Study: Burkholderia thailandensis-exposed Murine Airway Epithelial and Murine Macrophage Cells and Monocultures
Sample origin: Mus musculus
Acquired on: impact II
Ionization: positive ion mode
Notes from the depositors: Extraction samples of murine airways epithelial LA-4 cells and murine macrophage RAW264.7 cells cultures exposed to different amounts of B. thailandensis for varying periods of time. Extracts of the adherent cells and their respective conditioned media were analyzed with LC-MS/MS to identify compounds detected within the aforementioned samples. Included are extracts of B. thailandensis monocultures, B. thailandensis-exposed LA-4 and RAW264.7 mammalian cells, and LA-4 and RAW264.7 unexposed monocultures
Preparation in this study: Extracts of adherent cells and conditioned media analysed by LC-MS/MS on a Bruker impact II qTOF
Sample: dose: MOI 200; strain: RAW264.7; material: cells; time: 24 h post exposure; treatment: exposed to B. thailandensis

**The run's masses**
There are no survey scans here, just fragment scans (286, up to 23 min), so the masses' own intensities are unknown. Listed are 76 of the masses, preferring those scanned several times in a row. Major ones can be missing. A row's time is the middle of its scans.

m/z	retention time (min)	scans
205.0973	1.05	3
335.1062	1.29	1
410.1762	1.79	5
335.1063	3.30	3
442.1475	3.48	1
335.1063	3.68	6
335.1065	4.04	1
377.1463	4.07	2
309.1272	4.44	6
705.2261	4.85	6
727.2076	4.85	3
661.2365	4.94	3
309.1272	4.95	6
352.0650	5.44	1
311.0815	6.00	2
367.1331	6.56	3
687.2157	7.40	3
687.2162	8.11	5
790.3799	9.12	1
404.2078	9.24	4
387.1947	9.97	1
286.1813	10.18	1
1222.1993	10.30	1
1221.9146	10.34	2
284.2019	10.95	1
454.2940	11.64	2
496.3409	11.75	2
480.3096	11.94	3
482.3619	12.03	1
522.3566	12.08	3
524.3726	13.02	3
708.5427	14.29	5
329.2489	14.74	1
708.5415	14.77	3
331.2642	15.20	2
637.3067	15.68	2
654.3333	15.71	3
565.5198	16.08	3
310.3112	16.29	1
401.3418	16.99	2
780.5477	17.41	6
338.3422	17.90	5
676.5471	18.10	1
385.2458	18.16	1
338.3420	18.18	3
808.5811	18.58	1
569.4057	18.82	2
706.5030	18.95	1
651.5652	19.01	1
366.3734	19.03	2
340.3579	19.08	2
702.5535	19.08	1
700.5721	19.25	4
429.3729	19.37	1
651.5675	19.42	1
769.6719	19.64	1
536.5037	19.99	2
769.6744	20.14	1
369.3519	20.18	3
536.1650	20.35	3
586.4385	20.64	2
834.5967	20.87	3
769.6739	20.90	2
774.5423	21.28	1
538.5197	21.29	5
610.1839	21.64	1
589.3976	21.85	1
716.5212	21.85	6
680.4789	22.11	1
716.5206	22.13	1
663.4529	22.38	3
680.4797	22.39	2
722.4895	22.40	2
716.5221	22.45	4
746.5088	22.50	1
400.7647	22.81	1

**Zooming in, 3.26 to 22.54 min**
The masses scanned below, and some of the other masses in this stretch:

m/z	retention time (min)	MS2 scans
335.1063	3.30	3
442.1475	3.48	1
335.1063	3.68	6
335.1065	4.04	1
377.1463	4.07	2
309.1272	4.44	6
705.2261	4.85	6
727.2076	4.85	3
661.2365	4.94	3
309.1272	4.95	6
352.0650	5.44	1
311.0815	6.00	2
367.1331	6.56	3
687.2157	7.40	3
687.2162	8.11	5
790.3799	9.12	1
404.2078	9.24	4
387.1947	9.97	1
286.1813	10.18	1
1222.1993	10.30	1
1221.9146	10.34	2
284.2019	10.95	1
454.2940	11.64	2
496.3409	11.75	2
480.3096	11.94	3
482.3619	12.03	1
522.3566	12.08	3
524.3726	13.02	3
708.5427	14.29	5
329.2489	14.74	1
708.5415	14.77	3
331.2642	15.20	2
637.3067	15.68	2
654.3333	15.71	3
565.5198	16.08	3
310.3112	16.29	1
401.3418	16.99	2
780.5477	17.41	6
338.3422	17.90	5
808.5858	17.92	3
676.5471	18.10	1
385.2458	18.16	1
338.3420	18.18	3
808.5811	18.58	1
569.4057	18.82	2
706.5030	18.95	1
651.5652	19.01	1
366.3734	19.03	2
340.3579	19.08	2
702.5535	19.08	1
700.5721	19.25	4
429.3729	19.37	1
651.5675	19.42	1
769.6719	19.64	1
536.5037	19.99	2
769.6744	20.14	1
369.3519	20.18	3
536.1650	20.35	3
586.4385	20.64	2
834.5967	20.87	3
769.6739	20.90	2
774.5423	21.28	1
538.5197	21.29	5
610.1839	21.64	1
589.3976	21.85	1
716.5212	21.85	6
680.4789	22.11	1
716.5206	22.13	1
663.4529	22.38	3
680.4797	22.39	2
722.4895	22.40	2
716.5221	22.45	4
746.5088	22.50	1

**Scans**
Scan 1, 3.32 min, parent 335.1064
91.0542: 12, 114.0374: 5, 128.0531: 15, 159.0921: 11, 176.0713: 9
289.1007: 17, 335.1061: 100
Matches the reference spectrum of Penicillin G. Formula C16H18N2O4S, ion [M+H]+, structure CC1(C)SC2C(NC(=O)Cc3ccccc3)C(=O)N2C1C(=O)O.
Peak formulas, by exact mass:
  335.1061: C16H19N2O4S+ (precursor)
  289.1007: C15H17N2O2S+
  176.0713: C10H10NO2+
  159.0921: C10H11N2+
  128.0531: C6H10NS+
  114.0374: C5H8NS+
  91.0542: C7H7+ benzyl/tropylium

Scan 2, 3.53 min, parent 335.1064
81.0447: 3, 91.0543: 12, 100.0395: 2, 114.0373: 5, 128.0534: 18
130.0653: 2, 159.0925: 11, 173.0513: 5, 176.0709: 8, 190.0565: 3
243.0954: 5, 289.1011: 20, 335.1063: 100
Tentative: Penicillin G (C16H18N2O4S, [M+H]+), CC1(C)SC2C(NC(=O)Cc3ccccc3)C(=O)N2C1C(=O)O, or a close isomer.
Peak formulas, by exact mass:
  335.1063: C16H19N2O4S+ (precursor)
  289.1011: C15H17N2O2S+
  176.0709: C10H10NO2+
  159.0925: C10H11N2+
  128.0534: C6H10NS+
  114.0373: C5H8NS+
  91.0543: C7H7+
  81.0447: C4H5N2+

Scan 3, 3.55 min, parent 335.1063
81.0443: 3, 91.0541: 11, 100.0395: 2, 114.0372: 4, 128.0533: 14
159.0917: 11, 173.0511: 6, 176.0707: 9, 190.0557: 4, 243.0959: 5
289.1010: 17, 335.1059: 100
Level 3: C16H18N2O4S | [M+H]+ | Penicillin G or isomer | CC1(C)SC2C(NC(=O)Cc3ccccc3)C(=O)N2C1C(=O)O.
Peak formulas, by exact mass:
  335.1059: C16H19N2O4S+ (precursor)
  289.1010: C15H17N2O2S+
  176.0707: C10H10NO2+
  159.0917: C10H11N2+
  128.0533: C6H10NS+
  114.0372: C5H8NS+
  91.0541: C7H7+
  81.0443: C4H5N2+

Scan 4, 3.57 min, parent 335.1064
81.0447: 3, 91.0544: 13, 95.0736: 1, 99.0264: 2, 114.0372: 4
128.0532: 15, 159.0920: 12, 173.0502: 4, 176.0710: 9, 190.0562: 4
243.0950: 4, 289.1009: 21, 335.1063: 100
C16H18N2O4S, [M+H]+: Penicillin G or an isomer (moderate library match). CC1(C)SC2C(NC(=O)Cc3ccccc3)C(=O)N2C1C(=O)O.
Peak formulas, by exact mass:
  335.1063: C16H19N2O4S+ (precursor)
  289.1009: C15H17N2O2S+
  176.0710: C10H10NO2+
  159.0920: C10H11N2+
  128.0532: C6H10NS+
  114.0372: C5H8NS+
  91.0544: C7H7+
  81.0447: C4H5N2+

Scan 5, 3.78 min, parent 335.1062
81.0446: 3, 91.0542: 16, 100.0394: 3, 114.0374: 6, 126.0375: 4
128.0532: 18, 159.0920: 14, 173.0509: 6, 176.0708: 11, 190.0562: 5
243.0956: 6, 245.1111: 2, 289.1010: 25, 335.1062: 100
Level 3: C16H18N2O4S | [M+H]+ | Penicillin G or isomer | C12SC(C)(C)C(C(=O)O)N1C(=O)C2NC(=O)Cc1ccccc1.
Peak formulas, by exact mass:
  335.1062: C16H19N2O4S+ (precursor)
  289.1010: C15H17N2O2S+
  176.0708: C10H10NO2+
  159.0920: C10H11N2+
  128.0532: C6H10NS+
  114.0374: C5H8NS+
  91.0542: C7H7+
  81.0446: C4H5N2+

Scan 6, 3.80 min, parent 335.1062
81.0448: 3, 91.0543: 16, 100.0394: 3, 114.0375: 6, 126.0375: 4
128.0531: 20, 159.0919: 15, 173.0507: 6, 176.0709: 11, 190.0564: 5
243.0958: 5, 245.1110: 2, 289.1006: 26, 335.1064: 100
Tentative: Penicillin G (C16H18N2O4S, [M+H]+), C12SC(C)(C)C(C(=O)O)N1C(=O)C2NC(=O)Cc1ccccc1, or a close isomer.
Peak formulas, by exact mass:
  335.1064: C16H19N2O4S+ (precursor)
  289.1006: C15H17N2O2S+
  176.0709: C10H10NO2+
  159.0919: C10H11N2+
  128.0531: C6H10NS+
  114.0375: C5H8NS+
  91.0543: C7H7+
  81.0448: C4H5N2+

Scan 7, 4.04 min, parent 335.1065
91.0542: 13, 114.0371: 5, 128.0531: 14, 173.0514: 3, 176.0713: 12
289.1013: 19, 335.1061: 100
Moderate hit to Penicillin G, CC1(C)SC2C(NC(=O)Cc3ccccc3)C(=O)N2C1C(=O)O; C16H18N2O4S as [M+H]+. The formula is firmer than the structure.
Peak formulas, by exact mass:
  335.1061: C16H19N2O4S+ (precursor)
  289.1013: C15H17N2O2S+
  176.0713: C10H10NO2+
  128.0531: C6H10NS+
  114.0371: C5H8NS+
  91.0542: C7H7+

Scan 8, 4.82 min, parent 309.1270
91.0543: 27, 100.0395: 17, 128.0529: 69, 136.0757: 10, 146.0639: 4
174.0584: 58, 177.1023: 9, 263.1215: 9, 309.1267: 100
Composition C15H21N2O3S+; not identified further.
Peak formulas, by exact mass:
  309.1267: C15H21N2O3S+ (precursor)
  263.1215: C14H19N2OS+
  177.1023: C10H13N2O+
  174.0584: C7H12NO2S+
  146.0639: C6H12NOS+
  136.0757: C8H10NO+
  128.0529: C6H10NS+
  100.0395: C4H6NO2+
  91.0543: C7H7+

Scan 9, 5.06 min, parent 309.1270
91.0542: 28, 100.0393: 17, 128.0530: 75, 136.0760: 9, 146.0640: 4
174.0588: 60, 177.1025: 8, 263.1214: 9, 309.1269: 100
Composition C15H21N2O3S+; not identified further.
Peak formulas, by exact mass:
  309.1269: C15H21N2O3S+ (precursor)
  263.1214: C14H19N2OS+
  177.1025: C10H13N2O+
  174.0588: C7H12NO2S+
  146.0640: C6H12NOS+
  136.0760: C8H10NO+
  128.0530: C6H10NS+
  100.0393: C4H6NO2+
  91.0542: C7H7+

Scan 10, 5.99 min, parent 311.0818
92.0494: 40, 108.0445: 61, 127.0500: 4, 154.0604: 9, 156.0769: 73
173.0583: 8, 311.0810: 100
[M+H]+ of Sulfadimethoxine (C12H14N4O4S); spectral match. COc1cc(NS(=O)(=O)c2ccc(N)cc2)nc(OC)n1.
Peak formulas, by exact mass:
  311.0810: C12H15N4O4S+ (precursor)
  156.0769: C6H10N3O2+ (piece *Nc1cc(OC)nc(OC)n1)
  154.0604: C6H8N3O2+ (piece *Nc1cc(OC)nc(OC)n1)
  127.0500: C5H7N2O2+
  108.0445: C6H6NO+
  92.0494: C6H6N+ (piece *c1ccc(N)cc1)

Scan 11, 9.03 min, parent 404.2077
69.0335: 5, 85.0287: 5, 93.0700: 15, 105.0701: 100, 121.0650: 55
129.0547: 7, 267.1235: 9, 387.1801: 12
Ion C22H30NO6+, likely [M+NH4]+ of C22H26O6; structure open.
Peak formulas, by exact mass:
  387.1801: C22H27O6+
  267.1235: C14H19O5+
  129.0547: C6H9O3+
  121.0650: C8H9O+
  105.0701: C8H9+
  93.0700: C7H9+
  85.0287: C4H5O2+
  69.0335: C4H5O+
Possible structures for C22H26O6 [M+NH4]+ (probability):
  0.47 Cc1ccc(C2OC3COC(c4ccc(C)cc4)OC3C(C(O)CO)O2)cc1
  0.09 Cc1ccc(C2OCC(C(O)C(O)C3COC(c4ccc(C)cc4)O3)O2)cc1
  0.04 Cc1ccccc1C1OC2COC(c3ccccc3C)OC2C(C(O)CO)O1
  0.03 Cc1ccc(C2OCC(C3OC(c4ccc(C)cc4)OC3C(O)CO)O2)cc1
  0.37 none of these

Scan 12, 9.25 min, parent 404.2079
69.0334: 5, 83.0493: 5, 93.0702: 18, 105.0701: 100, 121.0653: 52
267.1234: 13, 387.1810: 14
Ion C22H30NO6+, likely [M+NH4]+ of C22H26O6; structure open.
Peak formulas, by exact mass:
  387.1810: C22H27O6+
  267.1234: C14H19O5+
  121.0653: C8H9O+
  105.0701: C8H9+
  93.0702: C7H9+
  83.0493: C5H7O+
  69.0334: C4H5O+
Possible structures for C22H26O6 [M+NH4]+ (probability):
  0.47 Cc1ccc(C2OC3COC(c4ccc(C)cc4)OC3C(C(O)CO)O2)cc1
  0.09 Cc1ccc(C2OCC(C(O)C(O)C3COC(c4ccc(C)cc4)O3)O2)cc1
  0.04 Cc1ccccc1C1OC2COC(c3ccccc3C)OC2C(C(O)CO)O1
  0.03 Cc1ccc(C2OCC(C3OC(c4ccc(C)cc4)OC3C(O)CO)O2)cc1
  0.37 none of these

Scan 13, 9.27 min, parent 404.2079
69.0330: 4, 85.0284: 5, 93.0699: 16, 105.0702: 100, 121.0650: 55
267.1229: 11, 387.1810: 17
Ion C22H30NO6+, likely [M+NH4]+ of C22H26O6; structure open.
Peak formulas, by exact mass:
  387.1810: C22H27O6+
  267.1229: C14H19O5+
  121.0650: C8H9O+
  105.0702: C8H9+
  93.0699: C7H9+
  85.0284: C4H5O2+
  69.0330: C4H5O+
Possible structures for C22H26O6 [M+NH4]+ (probability):
  0.47 Cc1ccc(C2OC3COC(c4ccc(C)cc4)OC3C(C(O)CO)O2)cc1
  0.09 Cc1ccc(C2OCC(C(O)C(O)C3COC(c4ccc(C)cc4)O3)O2)cc1
  0.04 Cc1ccccc1C1OC2COC(c3ccccc3C)OC2C(C(O)CO)O1
  0.03 Cc1ccc(C2OCC(C3OC(c4ccc(C)cc4)OC3C(O)CO)O2)cc1
  0.37 none of these

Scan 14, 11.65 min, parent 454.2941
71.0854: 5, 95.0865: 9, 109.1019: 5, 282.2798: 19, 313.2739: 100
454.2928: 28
lysophosphatidylethanolamine; LPE 16:0; C21H44NO7P; [M+H]+.
Peak formulas, by exact mass:
  454.2928: C21H45NO7P+ (precursor)
  313.2739: C19H37O3+
  282.2798: C18H36NO+
  109.1019: C8H13+
  95.0865: C7H11+
  71.0854: C5H11+

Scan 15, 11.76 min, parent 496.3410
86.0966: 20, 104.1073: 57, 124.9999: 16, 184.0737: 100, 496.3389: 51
Level 3: LPC 16:0 | C24H50NO7P | [M+H]+.
Peak formulas, by exact mass:
  496.3389: C24H51NO7P+ (precursor)
  184.0737: C5H15NO4P+
  124.9999: C2H6O4P+
  104.1073: C5H14NO+
  86.0966: C5H12N+

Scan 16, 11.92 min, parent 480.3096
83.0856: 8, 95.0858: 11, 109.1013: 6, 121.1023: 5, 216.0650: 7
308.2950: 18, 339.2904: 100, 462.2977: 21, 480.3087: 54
[M+H]+ of LPE 18:1, C23H46NO7P (rule-based lipid annotation).
Peak formulas, by exact mass:
  480.3087: C23H47NO7P+ (precursor)
  462.2977: C23H45NO6P+
  339.2904: C21H39O3+
  308.2950: C20H38NO+
  121.1023: C9H13+
  109.1013: C8H13+
  95.0858: C7H11+
  83.0856: C6H11+

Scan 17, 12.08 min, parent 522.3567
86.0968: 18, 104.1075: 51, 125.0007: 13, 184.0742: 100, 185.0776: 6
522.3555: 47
[M+H]+ of LPC 18:1, C26H52NO7P (rule-based lipid annotation).
Peak formulas, by exact mass:
  522.3555: C26H53NO7P+ (precursor)
  184.0742: C5H15NO4P+
  125.0007: C2H6O4P+
  104.1075: C5H14NO+
  86.0968: C5H12N+

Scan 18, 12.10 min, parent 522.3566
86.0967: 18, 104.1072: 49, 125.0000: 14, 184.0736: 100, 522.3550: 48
LPC 18:1, C26H52NO7P, [M+H]+; lysophosphatidylcholine by its class-specific fragments.
Peak formulas, by exact mass:
  522.3550: C26H53NO7P+ (precursor)
  184.0736: C5H15NO4P+
  125.0000: C2H6O4P+
  104.1072: C5H14NO+
  86.0967: C5H12N+

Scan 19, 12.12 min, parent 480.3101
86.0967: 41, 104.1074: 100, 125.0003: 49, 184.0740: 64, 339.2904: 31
Composition C23H47NO7P+; not identified further.
Peak formulas, by exact mass:
  339.2904: C21H39O3+
  184.0740: C5H15NO4P+
  125.0003: C2H6O4P+
  104.1074: C5H14NO+
  86.0967: C5H12N+

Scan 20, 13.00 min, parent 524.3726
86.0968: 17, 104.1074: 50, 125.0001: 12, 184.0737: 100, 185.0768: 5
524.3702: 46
Fragments are those of a lysophosphatidylcholine. Mass fits LPC 18:0, C26H54NO7P, as [M+H]+. Branching and the place of the chain on the backbone are not determined.
Peak formulas, by exact mass:
  524.3702: C26H55NO7P+ (precursor)
  184.0737: C5H15NO4P+
  125.0001: C2H6O4P+
  104.1074: C5H14NO+
  86.0968: C5H12N+

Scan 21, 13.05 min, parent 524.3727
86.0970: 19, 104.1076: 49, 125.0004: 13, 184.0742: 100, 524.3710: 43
Lipid: LPC 18:0 (C26H54NO7P, [M+H]+).
Peak formulas, by exact mass:
  524.3710: C26H55NO7P+ (precursor)
  184.0742: C5H15NO4P+
  125.0004: C2H6O4P+
  104.1076: C5H14NO+
  86.0970: C5H12N+

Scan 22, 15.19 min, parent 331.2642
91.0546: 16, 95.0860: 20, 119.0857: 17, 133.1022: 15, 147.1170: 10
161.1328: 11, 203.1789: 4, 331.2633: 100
Composition C22H35O2+; not identified further.
Peak formulas, by exact mass:
  331.2633: C22H35O2+ (precursor)
  203.1789: C15H23+
  161.1328: C12H17+
  147.1170: C11H15+
  133.1022: C10H13+
  119.0857: C9H11+
  95.0860: C7H11+
  91.0546: C7H7+

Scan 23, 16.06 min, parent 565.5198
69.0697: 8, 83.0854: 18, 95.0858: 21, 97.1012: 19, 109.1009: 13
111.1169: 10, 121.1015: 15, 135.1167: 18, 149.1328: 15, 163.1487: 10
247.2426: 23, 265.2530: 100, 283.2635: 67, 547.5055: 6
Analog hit: DG 36:2 | [M+H]+ | delta -56.0262 | -C3H4O. That gives C36H68O4 ([M+H]+). The link is tentative.
Peak formulas, by exact mass:
  547.5055: C36H67O3+
  283.2635: C18H35O2+
  265.2530: C18H33O+
  247.2426: C18H31+
  163.1487: C12H19+
  149.1328: C11H17+
  135.1167: C10H15+
  121.1015: C9H13+
  111.1169: C8H15+
  109.1009: C8H13+
  97.1012: C7H13+
  95.0858: C7H11+
  83.0854: C6H11+
  69.0697: C5H9+

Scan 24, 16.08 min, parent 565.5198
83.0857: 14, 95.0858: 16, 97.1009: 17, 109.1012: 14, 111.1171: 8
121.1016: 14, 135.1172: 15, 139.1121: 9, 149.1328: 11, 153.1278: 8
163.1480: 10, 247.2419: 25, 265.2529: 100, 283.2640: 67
Composition C36H69O4+; not identified further.
Peak formulas, by exact mass:
  283.2640: C18H35O2+
  265.2529: C18H33O+
  247.2419: C18H31+
  163.1480: C12H19+
  153.1278: C10H17O+
  149.1328: C11H17+
  139.1121: C9H15O+
  135.1172: C10H15+
  121.1016: C9H13+
  111.1171: C8H15+
  109.1012: C8H13+
  97.1009: C7H13+
  95.0858: C7H11+
  83.0857: C6H11+

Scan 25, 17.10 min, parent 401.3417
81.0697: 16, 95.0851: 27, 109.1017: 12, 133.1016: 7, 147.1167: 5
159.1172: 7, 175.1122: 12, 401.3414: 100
Composition C27H45O2+; not identified further.
Peak formulas, by exact mass:
  401.3414: C27H45O2+ (precursor)
  175.1122: C12H15O+
  159.1172: C12H15+
  147.1167: C11H15+
  133.1016: C10H13+
  109.1017: C8H13+
  95.0851: C7H11+
  81.0697: C6H9+

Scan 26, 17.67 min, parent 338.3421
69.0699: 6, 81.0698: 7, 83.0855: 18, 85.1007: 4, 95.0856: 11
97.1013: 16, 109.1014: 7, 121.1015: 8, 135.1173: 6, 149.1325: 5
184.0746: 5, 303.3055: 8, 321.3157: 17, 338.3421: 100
Level 3: C22H43NO | [M+H]+ | FA 22:1 amide or isomer.
Peak formulas, by exact mass:
  338.3421: C22H44NO+ (precursor)
  321.3157: C22H41O+
  303.3055: C22H39+
  149.1325: C11H17+
  135.1173: C10H15+
  121.1015: C9H13+
  109.1014: C8H13+
  97.1013: C7H13+
  95.0856: C7H11+
  83.0855: C6H11+
  81.0698: C6H9+
  69.0699: C5H9+

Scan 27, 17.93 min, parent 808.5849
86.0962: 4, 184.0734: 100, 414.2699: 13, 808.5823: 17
Ion C46H83NO8P+, likely [M+H]+ of C46H82NO8P; structure open. Class: Glycerophospholipids.
Peak formulas, by exact mass:
  808.5823: C46H83NO8P+ (precursor)
  184.0734: C5H15NO4P+
  86.0962: C5H12N+

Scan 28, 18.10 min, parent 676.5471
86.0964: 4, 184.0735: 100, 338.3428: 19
Likely the lipid SM 32:1;O2 (C37H75N2O6P, [M+H]+). What was isolated is the M+1 isotope of that ion.

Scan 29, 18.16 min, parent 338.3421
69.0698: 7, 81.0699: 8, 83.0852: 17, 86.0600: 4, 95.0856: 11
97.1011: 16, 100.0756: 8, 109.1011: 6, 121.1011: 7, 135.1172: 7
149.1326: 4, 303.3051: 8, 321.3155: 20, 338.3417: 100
C22H43NO, [M+H]+: FA 22:1 amide or an isomer (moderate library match).
Peak formulas, by exact mass:
  338.3417: C22H44NO+ (precursor)
  321.3155: C22H41O+
  303.3051: C22H39+
  149.1326: C11H17+
  135.1172: C10H15+
  121.1011: C9H13+
  109.1011: C8H13+
  100.0756: C5H10NO+
  97.1011: C7H13+
  95.0856: C7H11+
  83.0852: C6H11+
  81.0699: C6H9+
  69.0698: C5H9+

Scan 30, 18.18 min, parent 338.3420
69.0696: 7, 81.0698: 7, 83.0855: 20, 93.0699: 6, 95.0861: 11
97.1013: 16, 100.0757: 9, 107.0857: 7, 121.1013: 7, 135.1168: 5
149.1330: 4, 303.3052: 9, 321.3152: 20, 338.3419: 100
C22H43NO, [M+H]+: FA 22:1 amide or an isomer (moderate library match).
Peak formulas, by exact mass:
  338.3419: C22H44NO+ (precursor)
  321.3152: C22H41O+
  303.3052: C22H39+
  149.1330: C11H17+
  135.1168: C10H15+
  121.1013: C9H13+
  107.0857: C8H11+
  100.0757: C5H10NO+
  97.1013: C7H13+
  95.0861: C7H11+
  93.0699: C7H9+
  83.0855: C6H11+
  81.0698: C6H9+
  69.0696: C5H9+

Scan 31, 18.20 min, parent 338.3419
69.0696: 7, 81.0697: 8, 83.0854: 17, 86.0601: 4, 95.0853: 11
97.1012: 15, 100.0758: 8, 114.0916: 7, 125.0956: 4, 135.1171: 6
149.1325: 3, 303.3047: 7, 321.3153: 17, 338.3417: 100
[M+H]+ of C22H43NO. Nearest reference: FA 22:1 amide; the fit is partial.
Peak formulas, by exact mass:
  338.3417: C22H44NO+ (precursor)
  321.3153: C22H41O+
  303.3047: C22H39+
  149.1325: C11H17+
  135.1171: C10H15+
  114.0916: C6H12NO+
  100.0758: C5H10NO+
  97.1012: C7H13+
  95.0853: C7H11+
  83.0854: C6H11+
  81.0697: C6H9+
  69.0696: C5H9+

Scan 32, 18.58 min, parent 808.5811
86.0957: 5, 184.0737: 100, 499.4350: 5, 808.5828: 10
Likely the lipid PC 38:5 (C46H82NO8P, [M+H]+).
Peak formulas, by exact mass:
  808.5828: C46H83NO8P+ (precursor)
  499.4350: C30H59O5+
  184.0737: C5H15NO4P+
  86.0957: C5H12N+

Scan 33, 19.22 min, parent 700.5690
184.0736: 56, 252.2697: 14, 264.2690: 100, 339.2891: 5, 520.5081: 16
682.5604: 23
Level 3: HexCer 18:1;O2/16:0 | C40H77NO8 | [M+H]+.
Peak formulas, by exact mass:
  682.5604: C40H76NO7+
  520.5081: C34H66NO2+
  339.2891: C21H39O3+
  264.2690: C18H34N+
  252.2697: C17H34N+

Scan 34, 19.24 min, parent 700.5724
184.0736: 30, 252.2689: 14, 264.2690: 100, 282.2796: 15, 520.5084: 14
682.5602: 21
Lipid: HexCer 18:1;O2/16:0 (C40H77NO8, [M+H]+).
Peak formulas, by exact mass:
  682.5602: C40H76NO7+
  520.5084: C34H66NO2+
  282.2796: C18H36NO+
  264.2690: C18H34N+
  252.2689: C17H34N+

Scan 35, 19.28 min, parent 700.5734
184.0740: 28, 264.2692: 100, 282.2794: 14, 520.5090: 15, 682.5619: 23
Fragments are those of a hexosylceramide. Mass fits HexCer 18:1;O2/16:0, C40H77NO8, as [M+H]+.
Peak formulas, by exact mass:
  682.5619: C40H76NO7+
  520.5090: C34H66NO2+
  282.2794: C18H36NO+
  264.2692: C18H34N+

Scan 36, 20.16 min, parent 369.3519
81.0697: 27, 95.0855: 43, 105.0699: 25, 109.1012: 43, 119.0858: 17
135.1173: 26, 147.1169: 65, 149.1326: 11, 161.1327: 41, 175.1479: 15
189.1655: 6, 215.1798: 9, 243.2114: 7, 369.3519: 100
Composition C27H45+; not identified further.
Peak formulas, by exact mass:
  369.3519: C27H45+ (precursor)
  243.2114: C18H27+
  215.1798: C16H23+
  189.1655: C14H21+
  175.1479: C13H19+
  161.1327: C12H17+
  149.1326: C11H17+
  147.1169: C11H15+
  135.1173: C10H15+
  119.0858: C9H11+
  109.1012: C8H13+
  105.0699: C8H9+
  95.0855: C7H11+
  81.0697: C6H9+

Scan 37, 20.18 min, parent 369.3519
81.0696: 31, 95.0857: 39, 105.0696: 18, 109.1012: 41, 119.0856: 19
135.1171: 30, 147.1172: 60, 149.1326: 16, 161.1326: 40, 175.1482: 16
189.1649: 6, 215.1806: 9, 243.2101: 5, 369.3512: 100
Composition C27H45+; not identified further.
Peak formulas, by exact mass:
  369.3512: C27H45+ (precursor)
  243.2101: C18H27+
  215.1806: C16H23+
  189.1649: C14H21+
  175.1482: C13H19+
  161.1326: C12H17+
  149.1326: C11H17+
  147.1172: C11H15+
  135.1171: C10H15+
  119.0856: C9H11+
  109.1012: C8H13+
  105.0696: C8H9+
  95.0857: C7H11+
  81.0696: C6H9+

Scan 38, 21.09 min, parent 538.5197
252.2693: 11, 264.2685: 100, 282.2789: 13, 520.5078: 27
Fragments are those of a ceramide. Mass fits Cer 18:1;O2/16:0, C34H67NO3, as [M+H]+.
Peak formulas, by exact mass:
  520.5078: C34H66NO2+
  282.2789: C18H36NO+
  264.2685: C18H34N+
  252.2693: C17H34N+

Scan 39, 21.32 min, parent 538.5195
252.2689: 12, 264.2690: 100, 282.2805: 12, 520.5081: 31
[M+H]+ of Cer 18:1;O2/16:0, C34H67NO3 (rule-based lipid annotation). Double-bond positions are not determined.
Peak formulas, by exact mass:
  520.5081: C34H66NO2+
  282.2805: C18H36NO+
  264.2690: C18H34N+
  252.2689: C17H34N+

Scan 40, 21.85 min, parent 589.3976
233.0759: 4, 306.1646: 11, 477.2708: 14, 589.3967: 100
Tentatively CCCCCCCCSc1nc(Nc2cc(C(C)(C)C)c(O)c(C(C)(C)C)c2)nc(SCCCCCCCC)n1 (C33H56N4OS2, [M+H]+).
Peak formulas, by exact mass:
  589.3967: C33H57N4OS2+ (precursor)
  477.2708: C25H41N4OS2+
  306.1646: C16H24N3OS+
  233.0759: C12H13N2OS+
Possible structures for C33H56N4OS2 [M+H]+ (probability):
  0.52 CCCCCCCCSc1nc(Nc2cc(C(C)(C)C)c(O)c(C(C)(C)C)c2)nc(SCCCCCCCC)n1
  0.06 CCCCCCCCSc1nc(Nc2ccc(C(C)(C)C)cc2O)nc(SCCCCCCC(C)C(C)(C)C)n1
  0.06 CCCCCCCCSc1nc(Nc2cc(CCCC)c(O)c(CCCC)c2)nc(SCCCCCCCC)n1
  0.36 none of these

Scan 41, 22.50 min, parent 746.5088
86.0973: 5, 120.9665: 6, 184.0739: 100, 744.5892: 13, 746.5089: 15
Tentative composition C43H73NO7P+.
Peak formulas, by exact mass:
  746.5089: C43H73NO7P+ (precursor)
  184.0739: C5H15NO4P+
  86.0973: C5H12N+

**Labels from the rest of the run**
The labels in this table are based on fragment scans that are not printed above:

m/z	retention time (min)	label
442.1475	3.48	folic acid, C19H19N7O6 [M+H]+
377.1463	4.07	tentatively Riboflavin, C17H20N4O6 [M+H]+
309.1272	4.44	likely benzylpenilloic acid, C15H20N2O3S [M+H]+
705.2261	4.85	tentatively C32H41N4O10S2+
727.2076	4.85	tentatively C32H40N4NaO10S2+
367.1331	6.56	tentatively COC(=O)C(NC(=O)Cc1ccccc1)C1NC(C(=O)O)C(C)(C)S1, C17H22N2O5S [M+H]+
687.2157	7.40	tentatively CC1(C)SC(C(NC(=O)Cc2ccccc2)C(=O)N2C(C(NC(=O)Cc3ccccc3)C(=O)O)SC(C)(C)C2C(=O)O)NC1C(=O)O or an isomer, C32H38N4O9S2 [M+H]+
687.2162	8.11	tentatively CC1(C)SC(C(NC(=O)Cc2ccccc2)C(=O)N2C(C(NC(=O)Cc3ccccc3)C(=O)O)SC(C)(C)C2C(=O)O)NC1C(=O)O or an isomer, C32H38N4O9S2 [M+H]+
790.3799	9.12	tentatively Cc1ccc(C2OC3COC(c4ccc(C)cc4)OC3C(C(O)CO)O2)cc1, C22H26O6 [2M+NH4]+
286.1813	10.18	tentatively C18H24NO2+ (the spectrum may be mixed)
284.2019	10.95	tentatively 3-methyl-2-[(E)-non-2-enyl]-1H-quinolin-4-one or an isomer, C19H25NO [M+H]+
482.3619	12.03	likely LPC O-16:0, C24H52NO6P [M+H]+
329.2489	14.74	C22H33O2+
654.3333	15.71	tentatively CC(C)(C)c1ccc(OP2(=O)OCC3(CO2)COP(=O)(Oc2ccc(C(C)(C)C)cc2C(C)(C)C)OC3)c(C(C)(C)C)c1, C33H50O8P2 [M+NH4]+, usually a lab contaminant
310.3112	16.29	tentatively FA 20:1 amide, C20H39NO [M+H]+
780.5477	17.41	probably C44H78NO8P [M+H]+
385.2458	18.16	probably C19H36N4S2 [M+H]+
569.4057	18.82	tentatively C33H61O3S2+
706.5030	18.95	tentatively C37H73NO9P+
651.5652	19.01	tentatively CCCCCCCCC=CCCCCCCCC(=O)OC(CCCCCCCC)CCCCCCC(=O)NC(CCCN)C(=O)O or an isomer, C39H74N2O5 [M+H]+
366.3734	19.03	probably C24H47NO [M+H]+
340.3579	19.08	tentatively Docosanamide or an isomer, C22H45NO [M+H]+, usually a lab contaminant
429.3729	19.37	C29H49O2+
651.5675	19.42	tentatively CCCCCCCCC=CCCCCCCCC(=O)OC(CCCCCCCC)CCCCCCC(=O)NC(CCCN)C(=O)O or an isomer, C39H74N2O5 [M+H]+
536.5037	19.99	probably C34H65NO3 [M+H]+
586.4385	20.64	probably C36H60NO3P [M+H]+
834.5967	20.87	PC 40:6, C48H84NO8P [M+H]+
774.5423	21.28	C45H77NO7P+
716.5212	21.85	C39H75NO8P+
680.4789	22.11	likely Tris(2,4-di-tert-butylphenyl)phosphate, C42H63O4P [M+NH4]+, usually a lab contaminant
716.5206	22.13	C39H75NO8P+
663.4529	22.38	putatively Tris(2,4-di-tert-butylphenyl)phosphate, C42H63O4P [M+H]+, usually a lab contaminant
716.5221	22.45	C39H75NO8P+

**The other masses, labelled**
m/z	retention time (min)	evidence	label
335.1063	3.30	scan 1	putatively Penicillin G, C16H18N2O4S [M+H]+
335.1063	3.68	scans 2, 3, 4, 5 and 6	tentatively Penicillin G or an isomer, C16H18N2O4S [M+H]+
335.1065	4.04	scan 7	tentatively Penicillin G or an isomer, C16H18N2O4S [M+H]+
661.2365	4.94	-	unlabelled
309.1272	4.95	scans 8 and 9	C15H21N2O3S+
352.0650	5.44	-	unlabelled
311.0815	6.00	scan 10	putatively Sulfadimethoxine, C12H14N4O4S [M+H]+, often an added standard
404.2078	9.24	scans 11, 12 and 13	probably C22H26O6 [M+NH4]+
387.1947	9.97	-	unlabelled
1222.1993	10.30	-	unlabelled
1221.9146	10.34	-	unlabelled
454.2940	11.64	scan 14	LPE 16:0, C21H44NO7P [M+H]+
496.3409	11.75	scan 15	LPC 16:0, C24H50NO7P [M+H]+
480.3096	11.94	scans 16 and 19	LPE 18:1, C23H46NO7P [M+H]+
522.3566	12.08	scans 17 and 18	LPC 18:1, C26H52NO7P [M+H]+
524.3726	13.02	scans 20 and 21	LPC 18:0, C26H54NO7P [M+H]+
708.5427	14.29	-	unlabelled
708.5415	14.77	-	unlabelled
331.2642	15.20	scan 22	C22H35O2+
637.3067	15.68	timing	probably [M+H]+ of the molecule that gives 654.3333 (C33H50O8P2), usually a lab contaminant
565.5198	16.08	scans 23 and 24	probably C36H68O4 [M+H]+
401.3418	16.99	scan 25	C27H45O2+
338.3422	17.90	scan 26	tentatively FA 22:1 amide or an isomer, C22H43NO [M+H]+, usually a lab contaminant
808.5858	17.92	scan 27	probably C46H82NO8P [M+H]+
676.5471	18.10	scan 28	perhaps an isotope peak of C37H76N2O6P+
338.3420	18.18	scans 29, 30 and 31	tentatively FA 22:1 amide or an isomer, C22H43NO [M+H]+, usually a lab contaminant
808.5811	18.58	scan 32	likely PC 38:5, C46H82NO8P [M+H]+
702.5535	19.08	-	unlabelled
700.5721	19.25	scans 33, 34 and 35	HexCer 18:1;O2/16:0, C40H77NO8 [M+H]+
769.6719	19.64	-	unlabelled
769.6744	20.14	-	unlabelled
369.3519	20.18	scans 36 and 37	C27H45+
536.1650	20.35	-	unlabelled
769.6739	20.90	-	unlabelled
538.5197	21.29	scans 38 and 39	Cer 18:1;O2/16:0, C34H67NO3 [M+H]+
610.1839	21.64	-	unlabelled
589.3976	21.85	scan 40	tentatively CCCCCCCCSc1nc(Nc2cc(C(C)(C)C)c(O)c(C(C)(C)C)c2)nc(SCCCCCCCC)n1, C33H56N4OS2 [M+H]+, usually a lab contaminant
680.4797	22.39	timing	probably [M+NH4]+ of the molecule that gives 663.4529 (putatively Tris(2,4-di-tert-butylphenyl)phosphate), usually a lab contaminant
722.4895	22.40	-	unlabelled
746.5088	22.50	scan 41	tentatively C43H73NO7P+

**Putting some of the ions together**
- At 15.71 min, 2 masses probably come from one molecule, tentatively CC(C)(C)c1ccc(OP2(=O)OCC3(CO2)COP(=O)(Oc2ccc(C(C)(C)C)cc2C(C)(C)C)OC3)c(C(C)(C)C)c1 (C33H50O8P2), usually a lab contaminant: 654.3333 [M+NH4]+ and 637.3067 [M+H]+.
- At 22.38 min, 2 masses probably come from one molecule, putatively Tris(2,4-di-tert-butylphenyl)phosphate (C42H63O4P), usually a lab contaminant: 663.4529 [M+H]+ and 680.4797 [M+NH4]+.